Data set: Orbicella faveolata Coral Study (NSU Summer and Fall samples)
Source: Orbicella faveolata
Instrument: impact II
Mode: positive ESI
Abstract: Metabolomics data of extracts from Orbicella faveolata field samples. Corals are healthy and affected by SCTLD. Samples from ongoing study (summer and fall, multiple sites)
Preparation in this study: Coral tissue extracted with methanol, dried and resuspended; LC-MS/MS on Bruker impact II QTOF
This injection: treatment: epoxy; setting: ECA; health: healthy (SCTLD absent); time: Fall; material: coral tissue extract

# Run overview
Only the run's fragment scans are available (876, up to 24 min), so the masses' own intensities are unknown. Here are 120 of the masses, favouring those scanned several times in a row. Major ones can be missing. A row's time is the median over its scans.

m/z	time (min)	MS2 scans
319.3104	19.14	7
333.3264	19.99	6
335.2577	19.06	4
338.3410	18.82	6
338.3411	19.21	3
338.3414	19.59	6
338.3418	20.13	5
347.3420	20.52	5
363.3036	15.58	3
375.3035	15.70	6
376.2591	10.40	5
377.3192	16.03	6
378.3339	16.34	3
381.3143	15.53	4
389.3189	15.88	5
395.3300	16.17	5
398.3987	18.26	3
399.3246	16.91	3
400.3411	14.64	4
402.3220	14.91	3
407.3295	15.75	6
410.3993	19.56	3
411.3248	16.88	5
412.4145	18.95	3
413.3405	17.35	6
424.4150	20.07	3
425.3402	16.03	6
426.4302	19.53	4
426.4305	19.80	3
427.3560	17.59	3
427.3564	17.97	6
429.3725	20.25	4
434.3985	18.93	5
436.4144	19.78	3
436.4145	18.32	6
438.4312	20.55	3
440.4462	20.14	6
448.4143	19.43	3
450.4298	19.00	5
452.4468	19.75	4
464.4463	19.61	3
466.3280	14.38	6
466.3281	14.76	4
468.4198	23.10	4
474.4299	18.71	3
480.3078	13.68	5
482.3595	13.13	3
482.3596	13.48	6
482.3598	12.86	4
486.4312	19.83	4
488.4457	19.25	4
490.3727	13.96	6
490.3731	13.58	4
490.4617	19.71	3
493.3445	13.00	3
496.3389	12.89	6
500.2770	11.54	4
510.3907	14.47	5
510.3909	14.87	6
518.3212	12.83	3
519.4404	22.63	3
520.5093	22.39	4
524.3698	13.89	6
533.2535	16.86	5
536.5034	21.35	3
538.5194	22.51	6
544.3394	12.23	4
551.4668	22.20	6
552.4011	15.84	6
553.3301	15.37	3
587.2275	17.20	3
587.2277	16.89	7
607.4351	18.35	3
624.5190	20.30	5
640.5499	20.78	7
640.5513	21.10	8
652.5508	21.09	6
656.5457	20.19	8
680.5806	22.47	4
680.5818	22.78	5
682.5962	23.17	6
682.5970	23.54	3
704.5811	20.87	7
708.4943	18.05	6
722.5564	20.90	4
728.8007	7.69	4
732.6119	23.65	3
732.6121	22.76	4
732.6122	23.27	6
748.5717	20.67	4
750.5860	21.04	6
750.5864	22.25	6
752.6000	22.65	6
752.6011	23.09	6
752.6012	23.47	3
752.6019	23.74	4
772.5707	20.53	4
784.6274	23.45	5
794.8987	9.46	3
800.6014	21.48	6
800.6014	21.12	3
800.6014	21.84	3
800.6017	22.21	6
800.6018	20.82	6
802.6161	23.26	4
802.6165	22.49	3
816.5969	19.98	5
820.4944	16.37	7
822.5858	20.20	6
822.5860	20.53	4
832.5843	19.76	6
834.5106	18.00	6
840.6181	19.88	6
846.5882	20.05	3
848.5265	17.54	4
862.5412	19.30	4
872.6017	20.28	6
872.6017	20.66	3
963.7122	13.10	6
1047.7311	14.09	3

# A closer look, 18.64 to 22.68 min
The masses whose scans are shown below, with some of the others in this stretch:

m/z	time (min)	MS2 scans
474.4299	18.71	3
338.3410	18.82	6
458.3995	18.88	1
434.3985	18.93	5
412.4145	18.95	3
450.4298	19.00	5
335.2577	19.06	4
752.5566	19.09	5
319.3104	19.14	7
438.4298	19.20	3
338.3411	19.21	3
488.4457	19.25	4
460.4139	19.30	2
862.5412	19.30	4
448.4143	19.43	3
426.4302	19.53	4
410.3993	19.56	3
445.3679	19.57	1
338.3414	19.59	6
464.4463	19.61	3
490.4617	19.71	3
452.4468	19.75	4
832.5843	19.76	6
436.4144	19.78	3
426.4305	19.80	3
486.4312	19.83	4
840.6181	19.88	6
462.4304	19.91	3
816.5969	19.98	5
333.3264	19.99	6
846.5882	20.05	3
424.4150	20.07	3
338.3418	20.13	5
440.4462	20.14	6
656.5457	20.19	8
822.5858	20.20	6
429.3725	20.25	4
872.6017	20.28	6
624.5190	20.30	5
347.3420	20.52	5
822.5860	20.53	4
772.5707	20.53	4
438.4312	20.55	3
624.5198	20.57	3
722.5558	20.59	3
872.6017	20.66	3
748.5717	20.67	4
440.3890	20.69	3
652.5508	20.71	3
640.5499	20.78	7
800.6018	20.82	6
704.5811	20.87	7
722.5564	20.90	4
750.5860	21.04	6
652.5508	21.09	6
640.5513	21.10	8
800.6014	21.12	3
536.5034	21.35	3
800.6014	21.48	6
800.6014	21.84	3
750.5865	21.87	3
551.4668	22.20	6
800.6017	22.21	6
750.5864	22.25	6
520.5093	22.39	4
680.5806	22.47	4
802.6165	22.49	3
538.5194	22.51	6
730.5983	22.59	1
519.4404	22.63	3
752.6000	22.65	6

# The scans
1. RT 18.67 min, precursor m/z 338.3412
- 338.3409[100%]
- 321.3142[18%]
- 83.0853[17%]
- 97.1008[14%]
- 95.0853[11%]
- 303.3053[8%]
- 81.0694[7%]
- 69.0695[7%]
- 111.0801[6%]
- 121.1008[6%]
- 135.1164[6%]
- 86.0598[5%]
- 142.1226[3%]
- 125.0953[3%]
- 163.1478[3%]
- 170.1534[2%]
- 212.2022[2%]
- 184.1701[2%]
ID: C22H43NO, [M+H]+: FA 22:1 amide or an isomer (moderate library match).
Peaks: 69.0695: C5H9+; 81.0694: C6H9+; 83.0853: C6H11+; 86.0598: C4H8NO+; 95.0853: C7H11+; 97.1008: C7H13+; 111.0801: C7H11O+; 121.1008: C9H13+; 125.0953: C8H13O+; 135.1164: C10H15+; 142.1226: C8H16NO+; 163.1478: C12H19+; 170.1534: C10H20NO+; 321.3142: C22H41O+ (loss of NH3); 338.3409: C22H44NO+ precursor

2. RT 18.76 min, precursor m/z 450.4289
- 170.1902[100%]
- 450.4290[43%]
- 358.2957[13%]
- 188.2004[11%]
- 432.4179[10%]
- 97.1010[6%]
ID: Tentative composition C29H56NO2+.
Peaks: 97.1010: C7H13+; 170.1902: C11H24N+; 188.2004: C11H26NO+; 432.4179: C29H54NO+ (loss of H2O); 450.4290: C29H56NO2+ precursor

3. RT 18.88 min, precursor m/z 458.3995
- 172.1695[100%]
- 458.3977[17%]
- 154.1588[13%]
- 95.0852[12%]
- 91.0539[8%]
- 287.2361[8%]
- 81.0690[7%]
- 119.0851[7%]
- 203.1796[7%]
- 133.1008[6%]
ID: Candidate ion formulas, none certain: C30H52NO2+ 0.52. If right, neutral C30H51NO2, [M+H]+. If C30H52NO2+: assigned ions: 287.2361 C20H31O+, 203.1796 C15H23+, 172.1695 C10H22NO+, 154.1588 C10H20N+, 133.1008 C10H13+, 119.0851 C9H11+, 95.0852 C7H11+, 91.0539 C7H7+, 81.0690 C6H9+.

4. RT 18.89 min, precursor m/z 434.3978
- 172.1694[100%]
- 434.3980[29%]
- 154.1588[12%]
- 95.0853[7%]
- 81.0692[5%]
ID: Tentative composition C28H52NO2+.
Peaks: 81.0692: C6H9+; 95.0853: C7H11+; 154.1588: C10H20N+; 172.1694: C10H22NO+; 434.3980: C28H52NO2+ precursor

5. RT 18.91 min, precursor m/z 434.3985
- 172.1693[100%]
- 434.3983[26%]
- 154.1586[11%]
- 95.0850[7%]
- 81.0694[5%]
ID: Tentative composition C28H52NO2+.
Peaks: 81.0694: C6H9+; 95.0850: C7H11+; 154.1586: C10H20N+; 172.1693: C10H22NO+; 434.3983: C28H52NO2+ precursor

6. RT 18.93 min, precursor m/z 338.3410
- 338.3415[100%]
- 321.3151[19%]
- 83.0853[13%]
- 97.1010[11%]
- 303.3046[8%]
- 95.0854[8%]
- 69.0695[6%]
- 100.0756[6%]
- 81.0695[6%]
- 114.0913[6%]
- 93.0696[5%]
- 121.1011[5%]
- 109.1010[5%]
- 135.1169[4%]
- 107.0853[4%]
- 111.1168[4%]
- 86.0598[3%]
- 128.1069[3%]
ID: C22H43NO, seen as [M+H]+: FA 22:1 amide.
Peaks: 69.0695: C5H9+; 81.0695: C6H9+; 83.0853: C6H11+; 86.0598: C4H8NO+; 93.0696: C7H9+; 95.0854: C7H11+; 97.1010: C7H13+; 100.0756: C5H10NO+; 107.0853: C8H11+; 109.1010: C8H13+; 111.1168: C8H15+; 114.0913: C6H12NO+; 121.1011: C9H13+; 128.1069: C7H14NO+; 135.1169: C10H15+; 303.3046: C22H39+ (loss of H2O + NH3); 321.3151: C22H41O+ (loss of NH3); 338.3415: C22H44NO+ precursor

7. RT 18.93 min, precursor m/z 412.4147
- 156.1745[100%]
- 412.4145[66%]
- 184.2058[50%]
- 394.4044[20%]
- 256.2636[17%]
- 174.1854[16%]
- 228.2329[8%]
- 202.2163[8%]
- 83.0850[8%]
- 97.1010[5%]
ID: Ion C26H54NO2+, likely [M+H]+ of C26H53NO2; structure open.
Peaks: 83.0850: C6H11+; 97.1010: C7H13+; 156.1745: C10H22N+; 174.1854: C10H24NO+; 184.2058: C12H26N+; 202.2163: C12H28NO+; 256.2636: C16H34NO+; 394.4044: C26H52NO+ (loss of H2O); 412.4145: C26H54NO2+ precursor

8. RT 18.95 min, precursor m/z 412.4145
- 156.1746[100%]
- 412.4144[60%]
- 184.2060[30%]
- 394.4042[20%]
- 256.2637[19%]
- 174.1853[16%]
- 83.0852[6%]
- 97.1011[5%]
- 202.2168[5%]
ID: Ion C26H54NO2+, likely [M+H]+ of C26H53NO2; structure open.
Peaks: 83.0852: C6H11+; 97.1011: C7H13+; 156.1746: C10H22N+; 174.1853: C10H24NO+; 184.2060: C12H26N+; 202.2168: C12H28NO+; 256.2637: C16H34NO+; 394.4042: C26H52NO+ (loss of H2O); 412.4144: C26H54NO2+ precursor

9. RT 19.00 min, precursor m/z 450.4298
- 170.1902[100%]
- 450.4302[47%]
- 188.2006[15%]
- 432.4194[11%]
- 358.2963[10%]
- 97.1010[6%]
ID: Tentative composition C29H56NO2+.
Peaks: 97.1010: C7H13+; 170.1902: C11H24N+; 188.2006: C11H26NO+; 432.4194: C29H54NO+ (loss of H2O); 450.4302: C29H56NO2+ precursor

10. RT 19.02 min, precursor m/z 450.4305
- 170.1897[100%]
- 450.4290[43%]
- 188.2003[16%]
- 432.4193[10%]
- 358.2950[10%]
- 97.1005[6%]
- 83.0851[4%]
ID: Tentative composition C29H56NO2+.
Peaks: 83.0851: C6H11+; 97.1005: C7H13+; 170.1897: C11H24N+; 188.2003: C11H26NO+; 432.4193: C29H54NO+ (loss of H2O); 450.4290: C29H56NO2+ precursor

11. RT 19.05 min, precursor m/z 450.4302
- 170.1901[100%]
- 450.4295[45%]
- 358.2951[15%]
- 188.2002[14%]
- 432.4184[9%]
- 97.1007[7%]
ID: Tentative composition C29H56NO2+.
Peaks: 97.1007: C7H13+; 170.1901: C11H24N+; 188.2002: C11H26NO+; 432.4184: C29H54NO+ (loss of H2O); 450.4295: C29H56NO2+ precursor

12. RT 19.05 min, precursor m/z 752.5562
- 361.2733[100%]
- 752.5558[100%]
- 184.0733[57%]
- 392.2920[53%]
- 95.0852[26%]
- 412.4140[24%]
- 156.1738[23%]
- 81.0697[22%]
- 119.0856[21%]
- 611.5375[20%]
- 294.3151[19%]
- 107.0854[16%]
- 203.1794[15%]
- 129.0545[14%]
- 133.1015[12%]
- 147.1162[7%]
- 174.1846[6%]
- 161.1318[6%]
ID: Ion formula C43H79NO7P+; adduct and structure open.
Peaks: 81.0697: C6H9+; 95.0852: C7H11+; 107.0854: C8H11+; 119.0856: C9H11+; 129.0545: C6H9O3+; 133.1015: C10H13+; 147.1162: C11H15+; 156.1738: C10H22N+; 161.1318: C12H17+; 174.1846: C10H24NO+; 184.0733: C5H15NO4P+; 203.1794: C15H23+; 294.3151: C20H40N+; 361.2733: C23H37O3+; 392.2920: C20H43NO4P+; 412.4140: C26H54NO2+; 611.5375: C41H71O3+; 752.5558: C43H79NO7P+ precursor

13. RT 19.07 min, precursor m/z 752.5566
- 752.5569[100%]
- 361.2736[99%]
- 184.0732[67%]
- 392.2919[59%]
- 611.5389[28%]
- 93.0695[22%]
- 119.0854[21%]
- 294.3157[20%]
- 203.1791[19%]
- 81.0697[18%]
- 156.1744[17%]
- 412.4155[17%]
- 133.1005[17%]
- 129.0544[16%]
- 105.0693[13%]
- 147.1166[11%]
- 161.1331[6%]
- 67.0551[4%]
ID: Ion formula C43H79NO7P+; adduct and structure open.
Peaks: 81.0697: C6H9+; 93.0695: C7H9+; 105.0693: C8H9+; 119.0854: C9H11+; 129.0544: C6H9O3+; 133.1005: C10H13+; 147.1166: C11H15+; 156.1744: C10H22N+; 184.0732: C5H15NO4P+; 203.1791: C15H23+; 294.3157: C20H40N+; 361.2736: C23H37O3+; 392.2919: C20H43NO4P+; 611.5389: C41H71O3+; 752.5569: C43H79NO7P+ precursor

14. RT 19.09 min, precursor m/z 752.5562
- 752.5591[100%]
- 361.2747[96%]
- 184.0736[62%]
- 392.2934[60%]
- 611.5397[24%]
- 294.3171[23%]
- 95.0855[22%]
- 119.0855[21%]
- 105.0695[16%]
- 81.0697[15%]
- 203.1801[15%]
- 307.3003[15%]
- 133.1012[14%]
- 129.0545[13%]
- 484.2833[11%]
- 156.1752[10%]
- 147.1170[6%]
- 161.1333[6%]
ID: Ion formula C43H79NO7P+; adduct and structure open.
Peaks: 81.0697: C6H9+; 95.0855: C7H11+; 105.0695: C8H9+; 119.0855: C9H11+; 129.0545: C6H9O3+; 133.1012: C10H13+; 147.1170: C11H15+; 156.1752: C10H22N+; 184.0736: C5H15NO4P+; 361.2747: C26H35N+•; 392.2934: C27H38NO+; 611.5397: C41H71O3+; 752.5591: C43H79NO7P+ precursor

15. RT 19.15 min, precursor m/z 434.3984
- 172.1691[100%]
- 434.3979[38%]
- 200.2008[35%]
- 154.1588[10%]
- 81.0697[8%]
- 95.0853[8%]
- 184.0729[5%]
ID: Tentative composition C28H52NO2+.
Peaks: 81.0697: C6H9+; 95.0853: C7H11+; 154.1588: C10H20N+; 172.1691: C10H22NO+; 200.2008: C12H26NO+; 434.3979: C28H52NO2+ precursor

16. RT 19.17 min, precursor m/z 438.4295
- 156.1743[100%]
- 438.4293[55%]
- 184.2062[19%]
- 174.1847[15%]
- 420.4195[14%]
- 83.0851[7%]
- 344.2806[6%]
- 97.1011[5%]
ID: Ion formula C28H56NO2+; adduct and structure open.
Peaks: 83.0851: C6H11+; 97.1011: C7H13+; 156.1743: C10H22N+; 174.1847: C10H24NO+; 184.2062: C12H26N+; 420.4195: C28H54NO+ (loss of H2O); 438.4293: C28H56NO2+ precursor

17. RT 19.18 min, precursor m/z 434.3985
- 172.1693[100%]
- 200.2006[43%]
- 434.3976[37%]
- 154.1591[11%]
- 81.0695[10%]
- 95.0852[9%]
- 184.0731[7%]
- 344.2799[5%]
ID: Tentative composition C28H52NO2+.
Peaks: 81.0695: C6H9+; 95.0852: C7H11+; 154.1591: C10H20N+; 172.1693: C10H22NO+; 200.2006: C12H26NO+; 434.3976: C28H52NO2+ precursor

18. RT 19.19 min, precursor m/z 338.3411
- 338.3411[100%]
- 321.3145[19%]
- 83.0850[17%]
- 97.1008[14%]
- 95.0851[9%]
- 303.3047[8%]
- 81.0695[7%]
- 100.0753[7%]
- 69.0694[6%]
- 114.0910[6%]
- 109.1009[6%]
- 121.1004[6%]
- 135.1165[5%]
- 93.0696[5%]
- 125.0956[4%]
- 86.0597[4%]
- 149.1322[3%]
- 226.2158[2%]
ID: Level 3: C22H43NO | [M+H]+ | FA 22:1 amide or isomer.
Peaks: 69.0694: C5H9+; 81.0695: C6H9+; 83.0850: C6H11+; 86.0597: C4H8NO+; 93.0696: C7H9+; 95.0851: C7H11+; 97.1008: C7H13+; 100.0753: C5H10NO+; 109.1009: C8H13+; 114.0910: C6H12NO+; 121.1004: C9H13+; 125.0956: C8H13O+; 135.1165: C10H15+; 149.1322: C11H17+; 226.2158: C14H28NO+; 303.3047: C22H39+ (loss of H2O + NH3); 321.3145: C22H41O+ (loss of NH3); 338.3411: C22H44NO+ precursor

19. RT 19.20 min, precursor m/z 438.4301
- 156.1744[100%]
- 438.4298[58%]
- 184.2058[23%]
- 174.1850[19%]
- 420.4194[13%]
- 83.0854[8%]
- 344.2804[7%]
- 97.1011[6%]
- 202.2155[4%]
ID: Ion formula C28H56NO2+; adduct and structure open.
Peaks: 83.0854: C6H11+; 97.1011: C7H13+; 156.1744: C10H22N+; 174.1850: C10H24NO+; 184.2058: C12H26N+; 202.2155: C12H28NO+; 420.4194: C28H54NO+ (loss of H2O); 438.4298: C28H56NO2+ precursor

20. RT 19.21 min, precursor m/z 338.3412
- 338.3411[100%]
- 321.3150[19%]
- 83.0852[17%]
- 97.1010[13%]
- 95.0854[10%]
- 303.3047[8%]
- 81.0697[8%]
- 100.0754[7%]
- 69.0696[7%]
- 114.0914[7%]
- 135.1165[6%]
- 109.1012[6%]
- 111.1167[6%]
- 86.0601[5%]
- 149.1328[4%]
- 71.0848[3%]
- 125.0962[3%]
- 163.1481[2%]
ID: Tentative: FA 22:1 amide (C22H43NO, [M+H]+).
Peaks: 69.0696: C5H9+; 71.0848: C5H11+; 81.0697: C6H9+; 83.0852: C6H11+; 86.0601: C4H8NO+; 95.0854: C7H11+; 97.1010: C7H13+; 100.0754: C5H10NO+; 109.1012: C8H13+; 111.1167: C8H15+; 114.0914: C6H12NO+; 125.0962: C8H13O+; 135.1165: C10H15+; 149.1328: C11H17+; 163.1481: C12H19+; 303.3047: C22H39+ (loss of H2O + NH3); 321.3150: C22H41O+ (loss of NH3); 338.3411: C22H44NO+ precursor

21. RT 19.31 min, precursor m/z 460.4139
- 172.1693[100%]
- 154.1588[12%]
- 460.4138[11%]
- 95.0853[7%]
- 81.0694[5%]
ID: Ion formula C30H54NO2+; adduct and structure open.
Peaks: 81.0694: C6H9+; 95.0853: C7H11+; 154.1588: C10H20N+; 172.1693: C10H22NO+; 460.4138: C30H54NO2+ precursor

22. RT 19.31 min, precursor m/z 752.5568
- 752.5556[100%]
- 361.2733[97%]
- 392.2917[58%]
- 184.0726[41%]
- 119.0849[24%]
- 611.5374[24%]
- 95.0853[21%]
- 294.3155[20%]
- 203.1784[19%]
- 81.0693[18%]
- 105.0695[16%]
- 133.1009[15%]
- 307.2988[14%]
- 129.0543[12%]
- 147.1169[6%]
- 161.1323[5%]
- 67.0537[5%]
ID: Ion formula C43H79NO7P+; adduct and structure open.
Peaks: 67.0537: C5H7+; 81.0693: C6H9+; 95.0853: C7H11+; 105.0695: C8H9+; 119.0849: C9H11+; 129.0543: C6H9O3+; 133.1009: C10H13+; 147.1169: C11H15+; 161.1323: C12H17+; 184.0726: C5H15NO4P+; 203.1784: C15H23+; 294.3155: C20H40N+; 307.2988: C21H39O+; 361.2733: C23H37O3+; 392.2917: C20H43NO4P+; 611.5374: C41H71O3+; 752.5556: C43H79NO7P+ precursor

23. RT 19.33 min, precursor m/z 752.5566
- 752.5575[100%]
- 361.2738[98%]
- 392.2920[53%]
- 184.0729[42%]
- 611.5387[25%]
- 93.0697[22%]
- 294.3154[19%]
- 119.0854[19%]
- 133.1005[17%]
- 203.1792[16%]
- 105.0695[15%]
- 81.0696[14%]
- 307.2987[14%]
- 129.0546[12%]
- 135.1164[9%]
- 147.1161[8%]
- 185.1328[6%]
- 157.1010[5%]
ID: Ion formula C43H79NO7P+; adduct and structure open.
Peaks: 81.0696: C6H9+; 93.0697: C7H9+; 105.0695: C8H9+; 119.0854: C9H11+; 129.0546: C6H9O3+; 133.1005: C10H13+; 135.1164: C10H15+; 147.1161: C11H15+; 157.1010: C12H13+; 184.0729: C5H15NO4P+; 185.1328: C14H17+; 203.1792: C15H23+; 294.3154: C20H40N+; 307.2987: C21H39O+; 361.2738: C23H37O3+; 392.2920: C20H43NO4P+; 611.5387: C41H71O3+; 752.5575: C43H79NO7P+ precursor

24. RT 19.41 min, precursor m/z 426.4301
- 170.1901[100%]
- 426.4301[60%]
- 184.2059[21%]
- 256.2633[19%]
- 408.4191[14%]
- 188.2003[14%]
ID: Ion C27H56NO2+, likely [M+H]+ of C27H55NO2; structure open.
Peaks: 170.1901: C11H24N+; 184.2059: C12H26N+; 188.2003: C11H26NO+; 256.2633: C16H34NO+; 408.4191: C27H54NO+ (loss of H2O); 426.4301: C27H56NO2+ precursor

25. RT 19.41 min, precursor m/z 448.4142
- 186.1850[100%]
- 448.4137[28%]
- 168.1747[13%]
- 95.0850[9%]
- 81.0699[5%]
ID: C29H54NO2+ fits the precursor's mass; [M+H]+ of C29H53NO2. Structure not assigned.
Peaks: 81.0699: C6H9+; 95.0850: C7H11+; 168.1747: C11H22N+; 186.1850: C11H24NO+; 448.4137: C29H54NO2+ precursor

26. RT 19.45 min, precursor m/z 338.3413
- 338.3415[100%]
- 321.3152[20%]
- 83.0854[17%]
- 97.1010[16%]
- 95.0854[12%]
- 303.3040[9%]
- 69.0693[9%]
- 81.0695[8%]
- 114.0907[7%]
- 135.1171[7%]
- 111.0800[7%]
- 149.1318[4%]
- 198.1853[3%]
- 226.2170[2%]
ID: C22H43NO, [M+H]+: FA 22:1 amide or an isomer (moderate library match).
Peaks: 69.0693: C5H9+; 81.0695: C6H9+; 83.0854: C6H11+; 95.0854: C7H11+; 97.1010: C7H13+; 114.0907: C6H12NO+; 135.1171: C10H15+; 149.1318: C11H17+; 303.3040: C22H39+ (loss of H2O + NH3); 321.3152: C22H41O+ (loss of NH3); 338.3415: C22H44NO+ precursor

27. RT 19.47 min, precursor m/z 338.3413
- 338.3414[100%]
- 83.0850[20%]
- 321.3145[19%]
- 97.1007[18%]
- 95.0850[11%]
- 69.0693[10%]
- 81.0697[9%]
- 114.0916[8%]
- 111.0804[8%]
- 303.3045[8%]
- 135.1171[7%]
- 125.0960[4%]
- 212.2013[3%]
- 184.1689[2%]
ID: [M+H]+ of C22H43NO. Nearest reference: FA 22:1 amide; the fit is partial.
Peaks: 69.0693: C5H9+; 81.0697: C6H9+; 83.0850: C6H11+; 95.0850: C7H11+; 97.1007: C7H13+; 114.0916: C6H12NO+; 135.1171: C10H15+; 303.3045: C22H39+ (loss of H2O + NH3); 321.3145: C22H41O+ (loss of NH3); 338.3414: C22H44NO+ precursor

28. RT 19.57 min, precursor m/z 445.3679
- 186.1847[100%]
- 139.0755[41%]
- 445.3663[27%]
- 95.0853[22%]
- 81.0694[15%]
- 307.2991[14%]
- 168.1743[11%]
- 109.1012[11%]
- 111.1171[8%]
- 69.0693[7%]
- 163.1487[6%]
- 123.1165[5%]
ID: Tentative composition C29H49O3+. A better scan would help confirm this.

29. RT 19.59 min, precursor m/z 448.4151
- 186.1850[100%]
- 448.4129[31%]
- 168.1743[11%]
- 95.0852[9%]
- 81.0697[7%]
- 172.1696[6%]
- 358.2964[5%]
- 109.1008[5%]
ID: Candidate ion formulas, none certain: C29H54NO2+ 0.57. If right, neutral C29H53NO2, [M+H]+. If C29H54NO2+: peaks explained: 186.1850 C11H24NO+, 172.1696 C10H22NO+, 168.1743 C11H22N+, 109.1008 C8H13+, 95.0852 C7H11+, 81.0697 C6H9+.

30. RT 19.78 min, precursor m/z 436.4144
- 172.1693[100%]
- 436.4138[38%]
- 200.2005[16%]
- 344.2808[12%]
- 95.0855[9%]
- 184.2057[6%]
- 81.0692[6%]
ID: Candidate ion formulas, none certain: C28H54NO2+ 0.86. If C28H54NO2+: assigned ions: 200.2005 C12H26NO+, 184.2057 C12H26N+, 172.1693 C10H22NO+, 95.0855 C7H11+, 81.0692 C6H9+.

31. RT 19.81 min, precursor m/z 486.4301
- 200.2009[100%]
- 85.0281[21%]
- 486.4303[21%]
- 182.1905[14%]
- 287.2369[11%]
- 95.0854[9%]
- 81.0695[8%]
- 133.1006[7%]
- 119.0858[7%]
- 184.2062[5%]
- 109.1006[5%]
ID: Candidate ion formulas, none certain: C32H56NO2+ 0.79. If right, neutral C32H55NO2, [M+H]+. If C32H56NO2+: peaks explained: 287.2369 C20H31O+, 200.2009 C12H26NO+, 184.2062 C12H26N+, 182.1905 C12H24N+, 133.1006 C10H13+, 119.0858 C9H11+, 109.1006 C8H13+, 95.0854 C7H11+, 85.0281 C4H5O2+, 81.0695 C6H9+.

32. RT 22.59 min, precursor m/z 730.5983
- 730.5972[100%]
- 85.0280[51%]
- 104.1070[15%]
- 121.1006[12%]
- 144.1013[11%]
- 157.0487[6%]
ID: Candidate ion formulas, none certain: C45H80NO6+ 0.29. By mass alone: 144.1013 C7H14NO2+, 121.1006 C9H13+, 104.1070 C5H14NO+, 85.0280 C4H5O2+.

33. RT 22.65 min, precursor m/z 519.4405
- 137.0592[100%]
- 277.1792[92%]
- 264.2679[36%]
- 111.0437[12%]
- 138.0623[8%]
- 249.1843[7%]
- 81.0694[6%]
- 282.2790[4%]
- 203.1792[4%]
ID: By mass alone: 111.0437 C6H7O2+, 81.0694 C6H9+.

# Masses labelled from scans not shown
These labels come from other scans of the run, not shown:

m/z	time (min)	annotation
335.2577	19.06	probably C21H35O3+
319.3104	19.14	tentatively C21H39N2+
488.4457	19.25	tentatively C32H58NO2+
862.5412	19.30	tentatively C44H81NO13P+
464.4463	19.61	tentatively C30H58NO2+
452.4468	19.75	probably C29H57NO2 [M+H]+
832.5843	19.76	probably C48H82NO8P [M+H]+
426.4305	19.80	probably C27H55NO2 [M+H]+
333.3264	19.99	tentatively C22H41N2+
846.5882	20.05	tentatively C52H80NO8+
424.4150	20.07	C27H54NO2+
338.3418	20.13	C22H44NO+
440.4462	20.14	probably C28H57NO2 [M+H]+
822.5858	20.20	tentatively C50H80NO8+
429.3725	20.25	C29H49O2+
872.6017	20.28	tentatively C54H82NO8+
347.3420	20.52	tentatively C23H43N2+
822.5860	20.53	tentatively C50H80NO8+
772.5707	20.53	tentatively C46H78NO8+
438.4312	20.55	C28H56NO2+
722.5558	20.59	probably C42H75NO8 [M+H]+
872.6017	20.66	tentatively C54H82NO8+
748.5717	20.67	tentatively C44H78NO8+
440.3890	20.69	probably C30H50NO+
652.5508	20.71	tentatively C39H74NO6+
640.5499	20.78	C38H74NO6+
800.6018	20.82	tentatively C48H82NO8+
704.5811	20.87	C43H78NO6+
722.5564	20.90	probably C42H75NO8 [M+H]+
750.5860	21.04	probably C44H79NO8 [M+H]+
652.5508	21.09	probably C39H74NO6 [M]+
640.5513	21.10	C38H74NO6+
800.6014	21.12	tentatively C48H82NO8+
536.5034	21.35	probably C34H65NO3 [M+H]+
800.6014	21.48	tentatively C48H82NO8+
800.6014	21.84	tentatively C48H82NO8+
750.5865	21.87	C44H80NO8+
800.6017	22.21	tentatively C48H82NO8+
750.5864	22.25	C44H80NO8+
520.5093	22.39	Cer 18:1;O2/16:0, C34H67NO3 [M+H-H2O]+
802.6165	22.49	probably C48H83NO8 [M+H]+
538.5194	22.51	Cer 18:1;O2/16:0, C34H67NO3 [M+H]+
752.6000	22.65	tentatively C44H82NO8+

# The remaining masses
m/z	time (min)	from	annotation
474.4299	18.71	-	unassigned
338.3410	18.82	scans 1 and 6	putatively FA 22:1 amide, C22H43NO [M+H]+, usually a lab contaminant
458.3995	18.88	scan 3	unassigned
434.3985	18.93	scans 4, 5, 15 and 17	tentatively C28H52NO2+
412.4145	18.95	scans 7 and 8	probably C26H53NO2 [M+H]+
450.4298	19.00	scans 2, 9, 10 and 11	tentatively C29H56NO2+
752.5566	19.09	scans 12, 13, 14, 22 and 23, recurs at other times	C43H79NO7P+ (perhaps background, or a peak's tail)
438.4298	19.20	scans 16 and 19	C28H56NO2+
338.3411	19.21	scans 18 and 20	tentatively FA 22:1 amide or an isomer, C22H43NO [M+H]+, usually a lab contaminant
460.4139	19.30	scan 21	C30H54NO2+
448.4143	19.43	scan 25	probably C29H53NO2 [M+H]+
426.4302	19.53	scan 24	probably C27H55NO2 [M+H]+
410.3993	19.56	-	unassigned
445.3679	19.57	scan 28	tentatively C29H49O3+
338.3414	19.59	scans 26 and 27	tentatively FA 22:1 amide or an isomer, C22H43NO [M+H]+, usually a lab contaminant
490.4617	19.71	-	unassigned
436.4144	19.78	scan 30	unassigned
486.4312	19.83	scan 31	unassigned
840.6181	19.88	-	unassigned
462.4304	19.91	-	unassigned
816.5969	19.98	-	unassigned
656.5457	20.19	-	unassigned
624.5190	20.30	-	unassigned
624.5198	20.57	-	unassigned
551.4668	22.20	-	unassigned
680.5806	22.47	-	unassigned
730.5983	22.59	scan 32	unassigned
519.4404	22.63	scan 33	unassigned